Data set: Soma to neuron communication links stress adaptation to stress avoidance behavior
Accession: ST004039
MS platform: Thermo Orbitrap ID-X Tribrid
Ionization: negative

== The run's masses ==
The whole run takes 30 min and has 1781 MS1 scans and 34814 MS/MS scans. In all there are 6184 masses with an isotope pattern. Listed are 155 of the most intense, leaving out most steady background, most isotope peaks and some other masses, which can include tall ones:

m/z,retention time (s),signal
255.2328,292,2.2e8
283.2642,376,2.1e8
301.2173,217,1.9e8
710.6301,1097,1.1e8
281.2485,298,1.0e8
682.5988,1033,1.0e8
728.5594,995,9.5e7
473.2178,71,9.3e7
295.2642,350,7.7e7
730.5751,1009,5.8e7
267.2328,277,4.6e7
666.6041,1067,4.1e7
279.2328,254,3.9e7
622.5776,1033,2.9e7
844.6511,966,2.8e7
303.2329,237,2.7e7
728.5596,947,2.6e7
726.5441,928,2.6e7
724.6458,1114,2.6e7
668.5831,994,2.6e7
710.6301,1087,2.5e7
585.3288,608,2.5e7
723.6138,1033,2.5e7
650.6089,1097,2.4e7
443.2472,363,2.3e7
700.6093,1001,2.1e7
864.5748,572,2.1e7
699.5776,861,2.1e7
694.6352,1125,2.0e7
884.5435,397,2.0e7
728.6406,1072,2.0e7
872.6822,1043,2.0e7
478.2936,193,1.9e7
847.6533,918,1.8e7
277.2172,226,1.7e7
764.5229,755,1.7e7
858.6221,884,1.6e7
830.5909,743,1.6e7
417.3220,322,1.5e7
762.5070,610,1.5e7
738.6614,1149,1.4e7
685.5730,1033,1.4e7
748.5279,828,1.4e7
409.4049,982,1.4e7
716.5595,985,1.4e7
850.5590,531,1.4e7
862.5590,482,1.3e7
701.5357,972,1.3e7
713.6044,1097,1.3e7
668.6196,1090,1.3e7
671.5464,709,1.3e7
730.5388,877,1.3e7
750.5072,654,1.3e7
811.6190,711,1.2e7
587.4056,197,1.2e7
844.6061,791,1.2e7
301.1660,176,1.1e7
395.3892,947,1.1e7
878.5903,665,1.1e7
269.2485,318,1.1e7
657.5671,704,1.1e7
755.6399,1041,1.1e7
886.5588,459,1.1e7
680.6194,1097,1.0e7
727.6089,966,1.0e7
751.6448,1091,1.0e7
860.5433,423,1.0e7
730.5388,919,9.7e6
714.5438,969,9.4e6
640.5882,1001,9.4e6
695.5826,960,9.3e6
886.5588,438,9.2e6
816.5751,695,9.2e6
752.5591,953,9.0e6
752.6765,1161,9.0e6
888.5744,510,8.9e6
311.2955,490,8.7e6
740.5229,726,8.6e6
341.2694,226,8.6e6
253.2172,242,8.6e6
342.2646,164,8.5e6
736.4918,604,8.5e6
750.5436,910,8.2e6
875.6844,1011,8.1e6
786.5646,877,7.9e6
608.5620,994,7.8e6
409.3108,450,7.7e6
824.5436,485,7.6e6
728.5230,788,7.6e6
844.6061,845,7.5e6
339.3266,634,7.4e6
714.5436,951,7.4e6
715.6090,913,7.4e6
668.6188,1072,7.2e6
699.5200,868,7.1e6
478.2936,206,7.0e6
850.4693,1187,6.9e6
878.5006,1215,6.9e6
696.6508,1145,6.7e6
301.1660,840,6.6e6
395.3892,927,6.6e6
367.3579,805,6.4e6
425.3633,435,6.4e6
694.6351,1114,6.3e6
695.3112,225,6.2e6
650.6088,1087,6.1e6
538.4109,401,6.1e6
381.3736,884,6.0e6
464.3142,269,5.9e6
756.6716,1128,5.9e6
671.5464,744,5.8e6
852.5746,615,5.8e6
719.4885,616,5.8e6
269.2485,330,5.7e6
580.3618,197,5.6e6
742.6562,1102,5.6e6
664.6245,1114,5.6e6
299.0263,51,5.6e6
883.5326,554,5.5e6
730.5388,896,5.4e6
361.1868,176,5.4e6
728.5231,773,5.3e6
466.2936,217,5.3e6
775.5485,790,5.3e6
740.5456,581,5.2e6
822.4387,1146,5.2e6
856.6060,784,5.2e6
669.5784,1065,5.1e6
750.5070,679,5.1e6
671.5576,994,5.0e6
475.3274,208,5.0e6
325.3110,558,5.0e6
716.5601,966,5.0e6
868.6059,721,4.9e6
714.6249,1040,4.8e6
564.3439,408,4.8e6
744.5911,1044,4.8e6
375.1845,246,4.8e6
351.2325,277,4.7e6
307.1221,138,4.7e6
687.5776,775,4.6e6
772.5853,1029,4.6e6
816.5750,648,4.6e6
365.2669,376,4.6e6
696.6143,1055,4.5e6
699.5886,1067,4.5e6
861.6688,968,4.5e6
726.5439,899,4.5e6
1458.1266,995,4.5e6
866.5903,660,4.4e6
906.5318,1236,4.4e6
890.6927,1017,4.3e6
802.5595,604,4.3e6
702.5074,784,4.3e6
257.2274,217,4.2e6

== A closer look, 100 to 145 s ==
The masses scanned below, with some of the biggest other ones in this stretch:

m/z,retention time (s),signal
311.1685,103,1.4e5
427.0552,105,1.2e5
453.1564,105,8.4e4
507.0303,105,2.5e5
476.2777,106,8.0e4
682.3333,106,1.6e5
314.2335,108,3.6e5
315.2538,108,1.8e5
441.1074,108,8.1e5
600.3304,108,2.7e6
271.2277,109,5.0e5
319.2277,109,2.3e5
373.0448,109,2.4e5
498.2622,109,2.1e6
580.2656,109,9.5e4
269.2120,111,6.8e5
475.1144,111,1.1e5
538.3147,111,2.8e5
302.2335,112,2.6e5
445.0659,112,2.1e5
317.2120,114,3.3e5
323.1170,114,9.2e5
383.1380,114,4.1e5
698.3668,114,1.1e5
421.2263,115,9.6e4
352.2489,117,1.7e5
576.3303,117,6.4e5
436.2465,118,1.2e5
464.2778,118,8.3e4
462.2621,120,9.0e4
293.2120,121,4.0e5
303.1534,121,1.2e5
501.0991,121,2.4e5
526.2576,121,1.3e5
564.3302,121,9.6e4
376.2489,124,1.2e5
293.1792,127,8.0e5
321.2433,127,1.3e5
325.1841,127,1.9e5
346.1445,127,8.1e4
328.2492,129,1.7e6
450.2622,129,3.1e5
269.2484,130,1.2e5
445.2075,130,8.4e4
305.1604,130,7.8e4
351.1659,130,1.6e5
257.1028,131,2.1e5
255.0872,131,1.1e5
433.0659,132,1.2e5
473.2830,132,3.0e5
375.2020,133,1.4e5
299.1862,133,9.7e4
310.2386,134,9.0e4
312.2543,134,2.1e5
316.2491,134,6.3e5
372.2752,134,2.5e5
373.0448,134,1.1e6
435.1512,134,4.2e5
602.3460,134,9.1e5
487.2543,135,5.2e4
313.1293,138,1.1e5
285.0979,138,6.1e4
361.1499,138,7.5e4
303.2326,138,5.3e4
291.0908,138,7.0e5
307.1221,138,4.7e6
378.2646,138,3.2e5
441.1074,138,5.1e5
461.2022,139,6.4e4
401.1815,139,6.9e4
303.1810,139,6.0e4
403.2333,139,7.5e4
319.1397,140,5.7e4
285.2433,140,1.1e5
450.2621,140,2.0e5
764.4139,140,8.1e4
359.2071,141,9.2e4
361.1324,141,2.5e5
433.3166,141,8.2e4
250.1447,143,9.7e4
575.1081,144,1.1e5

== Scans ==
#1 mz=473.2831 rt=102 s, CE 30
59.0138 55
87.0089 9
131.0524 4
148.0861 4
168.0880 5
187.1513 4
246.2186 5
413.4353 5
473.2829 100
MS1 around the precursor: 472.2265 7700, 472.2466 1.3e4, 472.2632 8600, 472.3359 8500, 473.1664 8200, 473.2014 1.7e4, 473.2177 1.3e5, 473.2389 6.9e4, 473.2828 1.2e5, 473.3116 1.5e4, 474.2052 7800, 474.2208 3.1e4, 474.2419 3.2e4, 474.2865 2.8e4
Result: Unknown. The spectrum may be mixed.

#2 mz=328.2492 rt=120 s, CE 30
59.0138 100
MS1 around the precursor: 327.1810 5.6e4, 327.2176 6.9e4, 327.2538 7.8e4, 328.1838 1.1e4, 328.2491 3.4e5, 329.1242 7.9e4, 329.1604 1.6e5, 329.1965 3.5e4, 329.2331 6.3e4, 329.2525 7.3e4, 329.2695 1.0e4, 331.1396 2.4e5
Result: Ion formula probably C18H34NO4-. A better scan would help confirm this.
Peak assignments: 59.0138 = C2H3O2-

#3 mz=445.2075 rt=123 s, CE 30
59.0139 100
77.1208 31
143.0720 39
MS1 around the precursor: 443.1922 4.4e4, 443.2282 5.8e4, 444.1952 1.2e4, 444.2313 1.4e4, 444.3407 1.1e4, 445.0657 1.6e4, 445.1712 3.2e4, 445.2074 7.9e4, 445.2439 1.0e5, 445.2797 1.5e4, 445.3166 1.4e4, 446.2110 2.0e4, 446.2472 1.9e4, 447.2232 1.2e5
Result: Ion formula probably C21H33O10-. This ion alone may not settle the call. The spectrum may be mixed.
Peak assignments: 59.0139 = C2H3O2-; 143.0720 = C7H11O3-

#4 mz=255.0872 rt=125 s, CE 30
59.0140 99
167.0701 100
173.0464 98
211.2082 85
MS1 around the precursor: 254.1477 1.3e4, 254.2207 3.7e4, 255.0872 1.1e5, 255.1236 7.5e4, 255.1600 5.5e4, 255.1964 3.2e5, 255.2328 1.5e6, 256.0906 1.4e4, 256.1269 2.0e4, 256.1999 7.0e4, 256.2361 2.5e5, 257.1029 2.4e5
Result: The ion is C12H15O6-. The spectrum may be mixed.
Peak assignments: 59.0140 = C2H3O2-; 173.0464 = C7H9O5- loss of C5H6O

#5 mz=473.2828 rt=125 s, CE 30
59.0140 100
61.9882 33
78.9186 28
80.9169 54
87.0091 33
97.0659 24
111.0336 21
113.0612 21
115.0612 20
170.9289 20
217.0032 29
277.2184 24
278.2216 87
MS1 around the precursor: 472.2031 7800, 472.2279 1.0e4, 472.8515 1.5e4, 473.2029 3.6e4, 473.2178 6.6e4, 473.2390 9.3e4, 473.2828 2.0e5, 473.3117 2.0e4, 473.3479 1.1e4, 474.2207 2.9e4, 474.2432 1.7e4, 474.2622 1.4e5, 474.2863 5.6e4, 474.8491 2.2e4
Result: Unknown. The spectrum may be mixed.

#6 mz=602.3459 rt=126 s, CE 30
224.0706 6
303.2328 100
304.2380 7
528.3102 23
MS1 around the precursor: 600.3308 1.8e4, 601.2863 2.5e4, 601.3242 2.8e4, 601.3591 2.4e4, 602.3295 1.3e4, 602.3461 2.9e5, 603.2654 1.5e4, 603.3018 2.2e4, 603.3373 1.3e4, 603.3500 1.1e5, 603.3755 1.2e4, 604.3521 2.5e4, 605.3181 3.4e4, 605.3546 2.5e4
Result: Likely the lipid LPC 20:4 (C28H50NO7P, [M+CH3COO]-).
Peak assignments: 303.2328 = C20H31O2-; 528.3102 = C27H47NO7P- loss of C3H6O2

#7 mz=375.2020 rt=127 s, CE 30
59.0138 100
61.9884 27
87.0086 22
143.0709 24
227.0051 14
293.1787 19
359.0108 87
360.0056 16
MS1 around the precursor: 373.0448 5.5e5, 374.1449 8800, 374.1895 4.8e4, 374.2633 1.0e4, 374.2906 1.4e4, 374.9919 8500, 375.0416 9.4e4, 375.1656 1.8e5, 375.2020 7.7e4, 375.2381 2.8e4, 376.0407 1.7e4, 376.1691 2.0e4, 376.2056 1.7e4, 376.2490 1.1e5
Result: The ion is C18H31O8-. A better scan would help confirm this. The spectrum may be mixed.

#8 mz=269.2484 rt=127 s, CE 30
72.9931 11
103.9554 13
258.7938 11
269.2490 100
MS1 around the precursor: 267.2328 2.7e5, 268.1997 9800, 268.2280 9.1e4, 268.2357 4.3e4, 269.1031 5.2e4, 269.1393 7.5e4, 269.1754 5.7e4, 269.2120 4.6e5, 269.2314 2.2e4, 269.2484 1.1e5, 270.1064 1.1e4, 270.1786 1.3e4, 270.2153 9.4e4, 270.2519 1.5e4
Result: Ion formula probably C17H33O2-. The spectrum may be mixed.

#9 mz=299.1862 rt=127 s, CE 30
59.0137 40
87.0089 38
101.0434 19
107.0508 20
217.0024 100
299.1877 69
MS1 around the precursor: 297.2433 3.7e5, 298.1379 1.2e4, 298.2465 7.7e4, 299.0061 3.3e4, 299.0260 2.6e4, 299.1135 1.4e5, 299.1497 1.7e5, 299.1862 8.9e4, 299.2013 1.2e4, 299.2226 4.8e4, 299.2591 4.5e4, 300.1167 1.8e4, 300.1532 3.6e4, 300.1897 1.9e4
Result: Ion formula probably C16H27O5-. A better scan would help confirm this. The spectrum may be mixed.

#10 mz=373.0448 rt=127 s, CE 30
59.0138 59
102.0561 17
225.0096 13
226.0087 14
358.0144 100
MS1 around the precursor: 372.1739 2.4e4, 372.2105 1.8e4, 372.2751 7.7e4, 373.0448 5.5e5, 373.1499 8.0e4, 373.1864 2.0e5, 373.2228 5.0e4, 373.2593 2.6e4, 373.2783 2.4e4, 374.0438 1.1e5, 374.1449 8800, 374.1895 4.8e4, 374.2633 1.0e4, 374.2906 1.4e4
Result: No confident match or formula.

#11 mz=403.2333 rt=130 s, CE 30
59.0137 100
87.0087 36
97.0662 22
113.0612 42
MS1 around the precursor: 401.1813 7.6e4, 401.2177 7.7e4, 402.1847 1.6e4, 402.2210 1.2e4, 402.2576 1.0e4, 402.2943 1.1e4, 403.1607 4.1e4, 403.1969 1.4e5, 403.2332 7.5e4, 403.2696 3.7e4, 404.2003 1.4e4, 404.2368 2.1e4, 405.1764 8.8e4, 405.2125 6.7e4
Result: The ion is C20H35O8-.
Peak assignments: 59.0137 = C2H3O2-; 87.0087 = C3H3O3-; 97.0662 = C6H9O-; 113.0612 = C6H9O2-

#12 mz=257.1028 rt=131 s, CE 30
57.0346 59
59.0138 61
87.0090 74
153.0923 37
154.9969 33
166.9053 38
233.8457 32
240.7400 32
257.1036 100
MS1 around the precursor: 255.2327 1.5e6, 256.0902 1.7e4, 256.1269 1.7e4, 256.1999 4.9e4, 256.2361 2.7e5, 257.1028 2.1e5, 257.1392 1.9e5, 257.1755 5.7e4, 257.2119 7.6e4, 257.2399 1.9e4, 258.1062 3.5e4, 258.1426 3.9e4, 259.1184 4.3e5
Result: The ion is C12H17O6-.
Peak assignments: 57.0346 = C3H5O-; 59.0138 = C2H3O2-; 87.0090 = C3H3O3-; 153.0923 = C9H13O2-; 257.1036 = precursor

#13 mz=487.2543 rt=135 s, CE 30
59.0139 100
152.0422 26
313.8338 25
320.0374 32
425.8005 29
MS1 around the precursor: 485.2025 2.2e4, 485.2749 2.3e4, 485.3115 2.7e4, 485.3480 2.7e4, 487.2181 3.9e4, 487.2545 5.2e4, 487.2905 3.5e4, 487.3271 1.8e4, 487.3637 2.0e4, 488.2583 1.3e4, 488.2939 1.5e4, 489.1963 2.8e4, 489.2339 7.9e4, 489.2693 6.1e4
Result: Ion formula probably C24H39O10-. Some main peaks are unassigned, so the spectrum may be mixed. The spectrum may be mixed.

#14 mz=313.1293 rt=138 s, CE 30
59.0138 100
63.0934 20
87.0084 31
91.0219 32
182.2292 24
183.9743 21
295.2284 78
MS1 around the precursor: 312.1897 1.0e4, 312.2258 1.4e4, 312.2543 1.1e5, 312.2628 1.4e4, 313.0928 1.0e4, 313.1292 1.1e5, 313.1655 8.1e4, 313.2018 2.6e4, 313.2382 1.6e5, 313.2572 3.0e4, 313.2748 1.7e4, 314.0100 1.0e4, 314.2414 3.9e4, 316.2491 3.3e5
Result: Ion formula probably C15H21O7-. A better scan would help confirm this. The spectrum may be mixed.

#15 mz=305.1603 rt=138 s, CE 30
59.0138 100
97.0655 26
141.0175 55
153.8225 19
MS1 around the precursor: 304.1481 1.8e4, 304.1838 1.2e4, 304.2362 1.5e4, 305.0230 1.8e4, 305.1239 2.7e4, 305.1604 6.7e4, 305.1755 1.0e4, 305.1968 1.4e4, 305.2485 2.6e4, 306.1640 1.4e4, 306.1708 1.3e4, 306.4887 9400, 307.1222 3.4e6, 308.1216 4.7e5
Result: Ion formula probably C14H25O7-. The spectrum may be mixed.
Peak assignments: 59.0138 = C2H3O2-; 97.0655 = C6H9O-

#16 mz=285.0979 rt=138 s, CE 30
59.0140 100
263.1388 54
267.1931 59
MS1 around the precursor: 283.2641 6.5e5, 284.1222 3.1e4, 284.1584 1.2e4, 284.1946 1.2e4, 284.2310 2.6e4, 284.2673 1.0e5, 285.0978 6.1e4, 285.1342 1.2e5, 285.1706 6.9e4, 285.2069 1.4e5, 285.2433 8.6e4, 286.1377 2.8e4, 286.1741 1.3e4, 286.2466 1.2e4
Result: Ion formula probably C13H17O7-. The spectrum may be mixed.

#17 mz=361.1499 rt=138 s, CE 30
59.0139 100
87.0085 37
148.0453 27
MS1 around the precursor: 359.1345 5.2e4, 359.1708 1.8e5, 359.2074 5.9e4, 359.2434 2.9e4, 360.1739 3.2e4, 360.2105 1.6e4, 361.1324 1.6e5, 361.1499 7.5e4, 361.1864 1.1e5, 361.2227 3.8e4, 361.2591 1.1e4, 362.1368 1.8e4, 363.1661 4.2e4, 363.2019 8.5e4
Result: Ion formula probably C16H25O9-. The spectrum may be mixed.
Peak assignments: 59.0139 = C2H3O2-; 87.0085 = C3H3O3-

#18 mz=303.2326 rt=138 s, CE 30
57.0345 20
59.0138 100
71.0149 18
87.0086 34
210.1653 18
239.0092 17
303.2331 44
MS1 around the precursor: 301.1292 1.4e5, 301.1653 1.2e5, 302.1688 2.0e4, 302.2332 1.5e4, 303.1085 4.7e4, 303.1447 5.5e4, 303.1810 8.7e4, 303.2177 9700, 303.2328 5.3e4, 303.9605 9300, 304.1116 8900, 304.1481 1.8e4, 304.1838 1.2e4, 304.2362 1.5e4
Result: Ion C20H31O2-, likely [M-H]- of C20H32O2; structure open.
Peak assignments: 57.0345 = C3H5O-; 59.0138 = C2H3O2-; 303.2331 = precursor

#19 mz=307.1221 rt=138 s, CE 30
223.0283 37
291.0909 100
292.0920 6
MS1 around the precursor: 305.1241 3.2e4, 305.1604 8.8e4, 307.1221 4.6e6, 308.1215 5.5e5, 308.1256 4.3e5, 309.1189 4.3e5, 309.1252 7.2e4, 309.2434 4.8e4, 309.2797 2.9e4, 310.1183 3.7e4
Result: Tentative formulas, best first: C13H23O6S- 0.55. Top candidate: [M-H]- of C13H24O6S. Assuming C13H23O6S-: fragments: 291.0909 C12H19O6S-, 223.0283 C7H11O6S-.

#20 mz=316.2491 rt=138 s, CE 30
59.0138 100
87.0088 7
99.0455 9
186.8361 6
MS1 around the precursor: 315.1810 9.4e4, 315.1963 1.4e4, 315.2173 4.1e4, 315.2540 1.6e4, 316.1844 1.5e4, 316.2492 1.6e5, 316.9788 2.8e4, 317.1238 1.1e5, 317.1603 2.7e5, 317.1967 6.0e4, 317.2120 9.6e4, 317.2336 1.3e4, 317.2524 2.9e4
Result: The ion is C17H34NO4-. A better scan would help confirm this.
Peak assignments: 59.0138 = C2H3O2-; 87.0088 = C3H3O3-; 99.0455 = C5H7O2-

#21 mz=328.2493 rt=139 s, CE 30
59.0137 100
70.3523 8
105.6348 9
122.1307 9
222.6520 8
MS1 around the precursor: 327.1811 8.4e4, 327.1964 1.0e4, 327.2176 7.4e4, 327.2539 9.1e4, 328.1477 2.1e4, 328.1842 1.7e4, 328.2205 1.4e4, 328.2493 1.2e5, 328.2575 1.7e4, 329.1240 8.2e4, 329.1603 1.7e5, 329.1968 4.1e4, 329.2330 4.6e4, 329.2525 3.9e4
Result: Ion formula probably C18H34NO4-. A better scan would help confirm this.
Peak assignments: 59.0137 = C2H3O2-

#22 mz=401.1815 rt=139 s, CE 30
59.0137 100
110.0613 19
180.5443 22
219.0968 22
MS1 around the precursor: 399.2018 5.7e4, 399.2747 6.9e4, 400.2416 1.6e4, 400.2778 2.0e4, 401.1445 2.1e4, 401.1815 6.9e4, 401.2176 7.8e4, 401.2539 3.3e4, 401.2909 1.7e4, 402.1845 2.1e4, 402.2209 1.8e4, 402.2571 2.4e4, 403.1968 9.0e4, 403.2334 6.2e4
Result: Ion formula probably C19H29O9-. The spectrum may be mixed.
Peak assignments: 59.0137 = C2H3O2-

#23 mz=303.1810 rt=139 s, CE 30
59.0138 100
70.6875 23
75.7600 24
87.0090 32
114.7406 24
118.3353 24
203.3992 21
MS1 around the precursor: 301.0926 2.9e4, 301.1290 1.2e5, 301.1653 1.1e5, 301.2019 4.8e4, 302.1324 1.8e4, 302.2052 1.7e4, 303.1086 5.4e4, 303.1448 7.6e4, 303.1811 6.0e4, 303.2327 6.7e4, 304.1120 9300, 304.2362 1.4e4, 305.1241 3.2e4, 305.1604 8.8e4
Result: Ion formula probably C15H27O6-. The spectrum may be mixed.
Peak assignments: 59.0138 = C2H3O2-; 87.0090 = C3H3O3-

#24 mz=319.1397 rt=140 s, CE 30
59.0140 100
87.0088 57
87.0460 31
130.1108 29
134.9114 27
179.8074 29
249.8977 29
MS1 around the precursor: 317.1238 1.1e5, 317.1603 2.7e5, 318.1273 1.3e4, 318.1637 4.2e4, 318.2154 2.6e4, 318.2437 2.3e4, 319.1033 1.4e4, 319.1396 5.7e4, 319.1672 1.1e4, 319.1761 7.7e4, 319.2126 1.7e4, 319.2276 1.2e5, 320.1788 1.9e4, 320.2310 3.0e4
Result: The ion is C14H23O8-. A better scan would help confirm this. The spectrum may be mixed.
Peak assignments: 59.0140 = C2H3O2-; 87.0088 = C3H3O3-; 87.0460 = C4H7O2-

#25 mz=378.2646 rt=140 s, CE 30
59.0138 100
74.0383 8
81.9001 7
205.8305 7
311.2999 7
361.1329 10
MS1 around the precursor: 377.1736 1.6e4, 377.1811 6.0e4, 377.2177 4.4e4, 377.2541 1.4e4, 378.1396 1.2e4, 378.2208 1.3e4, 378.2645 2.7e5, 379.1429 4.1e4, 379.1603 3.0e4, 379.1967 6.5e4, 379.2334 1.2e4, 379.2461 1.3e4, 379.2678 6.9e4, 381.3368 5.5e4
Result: Ion formula probably C22H36NO4-. A better scan would help confirm this.
Peak assignments: 59.0138 = C2H3O2-

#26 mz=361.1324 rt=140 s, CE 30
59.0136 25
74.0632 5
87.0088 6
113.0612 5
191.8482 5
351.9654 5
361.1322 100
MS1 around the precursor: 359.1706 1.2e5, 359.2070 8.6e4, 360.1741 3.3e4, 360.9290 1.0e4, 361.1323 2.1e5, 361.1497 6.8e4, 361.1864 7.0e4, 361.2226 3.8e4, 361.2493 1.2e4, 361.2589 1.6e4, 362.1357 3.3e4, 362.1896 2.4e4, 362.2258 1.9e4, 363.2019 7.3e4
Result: Tentative formulas, best first: C16H25O7S- 0.76. Top candidate: [M-H]- of C16H26O7S. Assuming C16H25O7S-: assigned product ions: 113.0612 C6H9O2-, 87.0088 C3H3O3-, 59.0136 C2H3O2-. The spectrum may be mixed.

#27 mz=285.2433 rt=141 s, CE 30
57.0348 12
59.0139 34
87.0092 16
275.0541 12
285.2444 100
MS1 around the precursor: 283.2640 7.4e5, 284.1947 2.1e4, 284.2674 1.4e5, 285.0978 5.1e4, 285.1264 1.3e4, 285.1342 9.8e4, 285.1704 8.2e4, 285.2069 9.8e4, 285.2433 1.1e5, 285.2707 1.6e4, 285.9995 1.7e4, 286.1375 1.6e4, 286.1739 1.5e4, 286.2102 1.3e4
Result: Ion formula probably C17H33O3-. The spectrum may be mixed.
Peak assignments: 57.0348 = C3H5O-; 59.0139 = C2H3O2-; 87.0092 = C3H3O3-; 285.2444 = precursor

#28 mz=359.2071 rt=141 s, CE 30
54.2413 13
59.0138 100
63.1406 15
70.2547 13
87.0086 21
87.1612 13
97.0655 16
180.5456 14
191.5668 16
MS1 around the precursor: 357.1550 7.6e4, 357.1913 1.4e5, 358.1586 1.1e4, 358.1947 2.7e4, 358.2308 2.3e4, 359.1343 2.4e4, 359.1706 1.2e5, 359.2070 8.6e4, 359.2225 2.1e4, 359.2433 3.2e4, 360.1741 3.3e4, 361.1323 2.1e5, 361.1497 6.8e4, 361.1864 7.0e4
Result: The ion is C18H31O7-. The spectrum may be mixed.
Peak assignments: 59.0138 = C2H3O2-; 87.0086 = C3H3O3-; 97.0655 = C6H9O-

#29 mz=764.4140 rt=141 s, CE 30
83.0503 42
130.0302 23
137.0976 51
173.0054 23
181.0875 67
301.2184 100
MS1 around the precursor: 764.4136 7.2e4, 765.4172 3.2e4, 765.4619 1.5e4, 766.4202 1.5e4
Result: Unknown.

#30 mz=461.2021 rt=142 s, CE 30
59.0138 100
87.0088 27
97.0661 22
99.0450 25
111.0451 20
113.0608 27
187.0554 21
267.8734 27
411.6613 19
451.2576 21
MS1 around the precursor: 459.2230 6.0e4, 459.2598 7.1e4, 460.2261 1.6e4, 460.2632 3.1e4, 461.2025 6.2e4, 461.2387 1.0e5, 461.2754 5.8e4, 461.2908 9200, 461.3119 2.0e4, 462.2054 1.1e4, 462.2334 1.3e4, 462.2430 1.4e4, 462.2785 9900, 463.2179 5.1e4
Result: The ion is C21H33O11-.
Peak assignments: 59.0138 = C2H3O2-; 87.0088 = C3H3O3-; 97.0661 = C6H9O-; 99.0450 = C5H7O2-; 111.0451 = C6H7O2-; 113.0608 = C6H9O2-

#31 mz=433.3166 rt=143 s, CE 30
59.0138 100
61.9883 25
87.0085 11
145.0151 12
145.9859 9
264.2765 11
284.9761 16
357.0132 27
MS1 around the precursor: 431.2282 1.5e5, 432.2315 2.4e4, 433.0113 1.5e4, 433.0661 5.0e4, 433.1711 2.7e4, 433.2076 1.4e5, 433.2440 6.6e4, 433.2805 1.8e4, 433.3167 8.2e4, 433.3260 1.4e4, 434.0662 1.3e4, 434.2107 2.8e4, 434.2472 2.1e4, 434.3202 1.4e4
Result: Tentative formulas, best first: C23H45O7- 0.83. Assuming C23H45O7-: fragment formulas: 145.0151 C5H5O5-, 87.0085 C3H3O3-, 59.0138 C2H3O2-. The spectrum may be mixed.

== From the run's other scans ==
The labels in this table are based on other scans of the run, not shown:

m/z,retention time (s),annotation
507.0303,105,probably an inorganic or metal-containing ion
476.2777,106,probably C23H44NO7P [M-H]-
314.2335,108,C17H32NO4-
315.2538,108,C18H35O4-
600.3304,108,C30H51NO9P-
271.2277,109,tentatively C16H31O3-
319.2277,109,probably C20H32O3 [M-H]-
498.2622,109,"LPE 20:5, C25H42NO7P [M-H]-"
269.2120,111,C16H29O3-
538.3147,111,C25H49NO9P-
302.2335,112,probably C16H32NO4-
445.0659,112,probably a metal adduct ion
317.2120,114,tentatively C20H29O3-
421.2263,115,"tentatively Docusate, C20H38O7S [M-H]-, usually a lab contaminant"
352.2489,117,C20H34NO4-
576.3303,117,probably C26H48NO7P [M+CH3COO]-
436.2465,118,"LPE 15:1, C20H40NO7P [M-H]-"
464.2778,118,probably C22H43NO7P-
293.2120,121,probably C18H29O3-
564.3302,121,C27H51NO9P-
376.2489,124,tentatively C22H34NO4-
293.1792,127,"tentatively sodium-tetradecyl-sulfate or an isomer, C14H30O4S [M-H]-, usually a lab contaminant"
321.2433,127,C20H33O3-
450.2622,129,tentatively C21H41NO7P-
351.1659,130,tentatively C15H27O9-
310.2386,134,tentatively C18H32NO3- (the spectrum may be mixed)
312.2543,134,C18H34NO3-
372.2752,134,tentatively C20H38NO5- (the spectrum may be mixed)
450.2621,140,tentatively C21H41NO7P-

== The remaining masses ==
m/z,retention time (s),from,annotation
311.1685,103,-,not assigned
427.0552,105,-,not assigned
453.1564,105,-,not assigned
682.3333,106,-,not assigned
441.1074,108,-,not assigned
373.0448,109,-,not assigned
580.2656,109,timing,probably [M-H+CH3COONa]- of the molecule that gives 498.2622 (LPE 20:5)
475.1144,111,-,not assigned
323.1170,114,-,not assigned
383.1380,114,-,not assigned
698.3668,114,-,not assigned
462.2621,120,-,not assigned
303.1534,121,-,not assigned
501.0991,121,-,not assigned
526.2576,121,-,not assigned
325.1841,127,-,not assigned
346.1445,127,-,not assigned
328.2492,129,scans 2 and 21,tentatively C18H34NO4-
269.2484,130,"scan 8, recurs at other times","tentatively C17H33O2- (the spectrum may be mixed) (perhaps background, or a peak's tail)"
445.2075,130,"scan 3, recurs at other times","tentatively C21H33O10- (the spectrum may be mixed) (perhaps background, or a peak's tail)"
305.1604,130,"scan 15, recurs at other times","tentatively C14H25O7- (the spectrum may be mixed) (perhaps background, or a peak's tail)"
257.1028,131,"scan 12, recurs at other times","C12H17O6- (perhaps background, or a peak's tail)"
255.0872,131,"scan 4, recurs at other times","C12H15O6- (the spectrum may be mixed) (perhaps background, or a peak's tail)"
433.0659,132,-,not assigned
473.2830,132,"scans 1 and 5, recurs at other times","not assigned (perhaps background, or a peak's tail)"
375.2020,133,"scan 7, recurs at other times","probably C18H31O8- (the spectrum may be mixed) (perhaps background, or a peak's tail)"
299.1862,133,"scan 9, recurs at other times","tentatively C16H27O5- (the spectrum may be mixed) (perhaps background, or a peak's tail)"
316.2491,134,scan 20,probably C17H34NO4-
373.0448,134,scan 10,not assigned
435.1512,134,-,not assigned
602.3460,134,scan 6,"likely LPC 20:4, C28H50NO7P [M+CH3COO]-"
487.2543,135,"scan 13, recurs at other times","tentatively C24H39O10- (the spectrum may be mixed) (perhaps background, or a peak's tail)"
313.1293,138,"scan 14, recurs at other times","tentatively C15H21O7- (the spectrum may be mixed) (perhaps background, or a peak's tail)"
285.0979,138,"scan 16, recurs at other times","tentatively C13H17O7- (the spectrum may be mixed) (perhaps background, or a peak's tail)"
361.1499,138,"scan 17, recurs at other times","tentatively C16H25O9- (the spectrum may be mixed) (perhaps background, or a peak's tail)"
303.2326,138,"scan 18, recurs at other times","probably C20H32O2 [M-H]- (perhaps background, or a peak's tail)"
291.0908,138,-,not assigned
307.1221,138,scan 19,not assigned
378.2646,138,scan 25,tentatively C22H36NO4-
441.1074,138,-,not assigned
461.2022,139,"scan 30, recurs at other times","C21H33O11- (perhaps background, or a peak's tail)"
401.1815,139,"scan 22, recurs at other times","tentatively C19H29O9- (the spectrum may be mixed) (perhaps background, or a peak's tail)"
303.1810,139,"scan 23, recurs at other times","tentatively C15H27O6- (the spectrum may be mixed) (perhaps background, or a peak's tail)"
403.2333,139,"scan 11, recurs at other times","C20H35O8- (perhaps background, or a peak's tail)"
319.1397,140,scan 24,probably C14H23O8- (the spectrum may be mixed)
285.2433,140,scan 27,tentatively C17H33O3- (the spectrum may be mixed)
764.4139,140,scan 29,not assigned
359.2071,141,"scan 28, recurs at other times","C18H31O7- (the spectrum may be mixed) (perhaps background, or a peak's tail)"
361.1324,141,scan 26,not assigned
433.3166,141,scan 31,not assigned
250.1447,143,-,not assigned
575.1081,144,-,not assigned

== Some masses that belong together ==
- At 109 s, 2 masses probably come from one molecule, LPE 20:5 (C25H42NO7P): 498.2622 [M-H]- and 580.2656 [M-H+CH3COONa]-.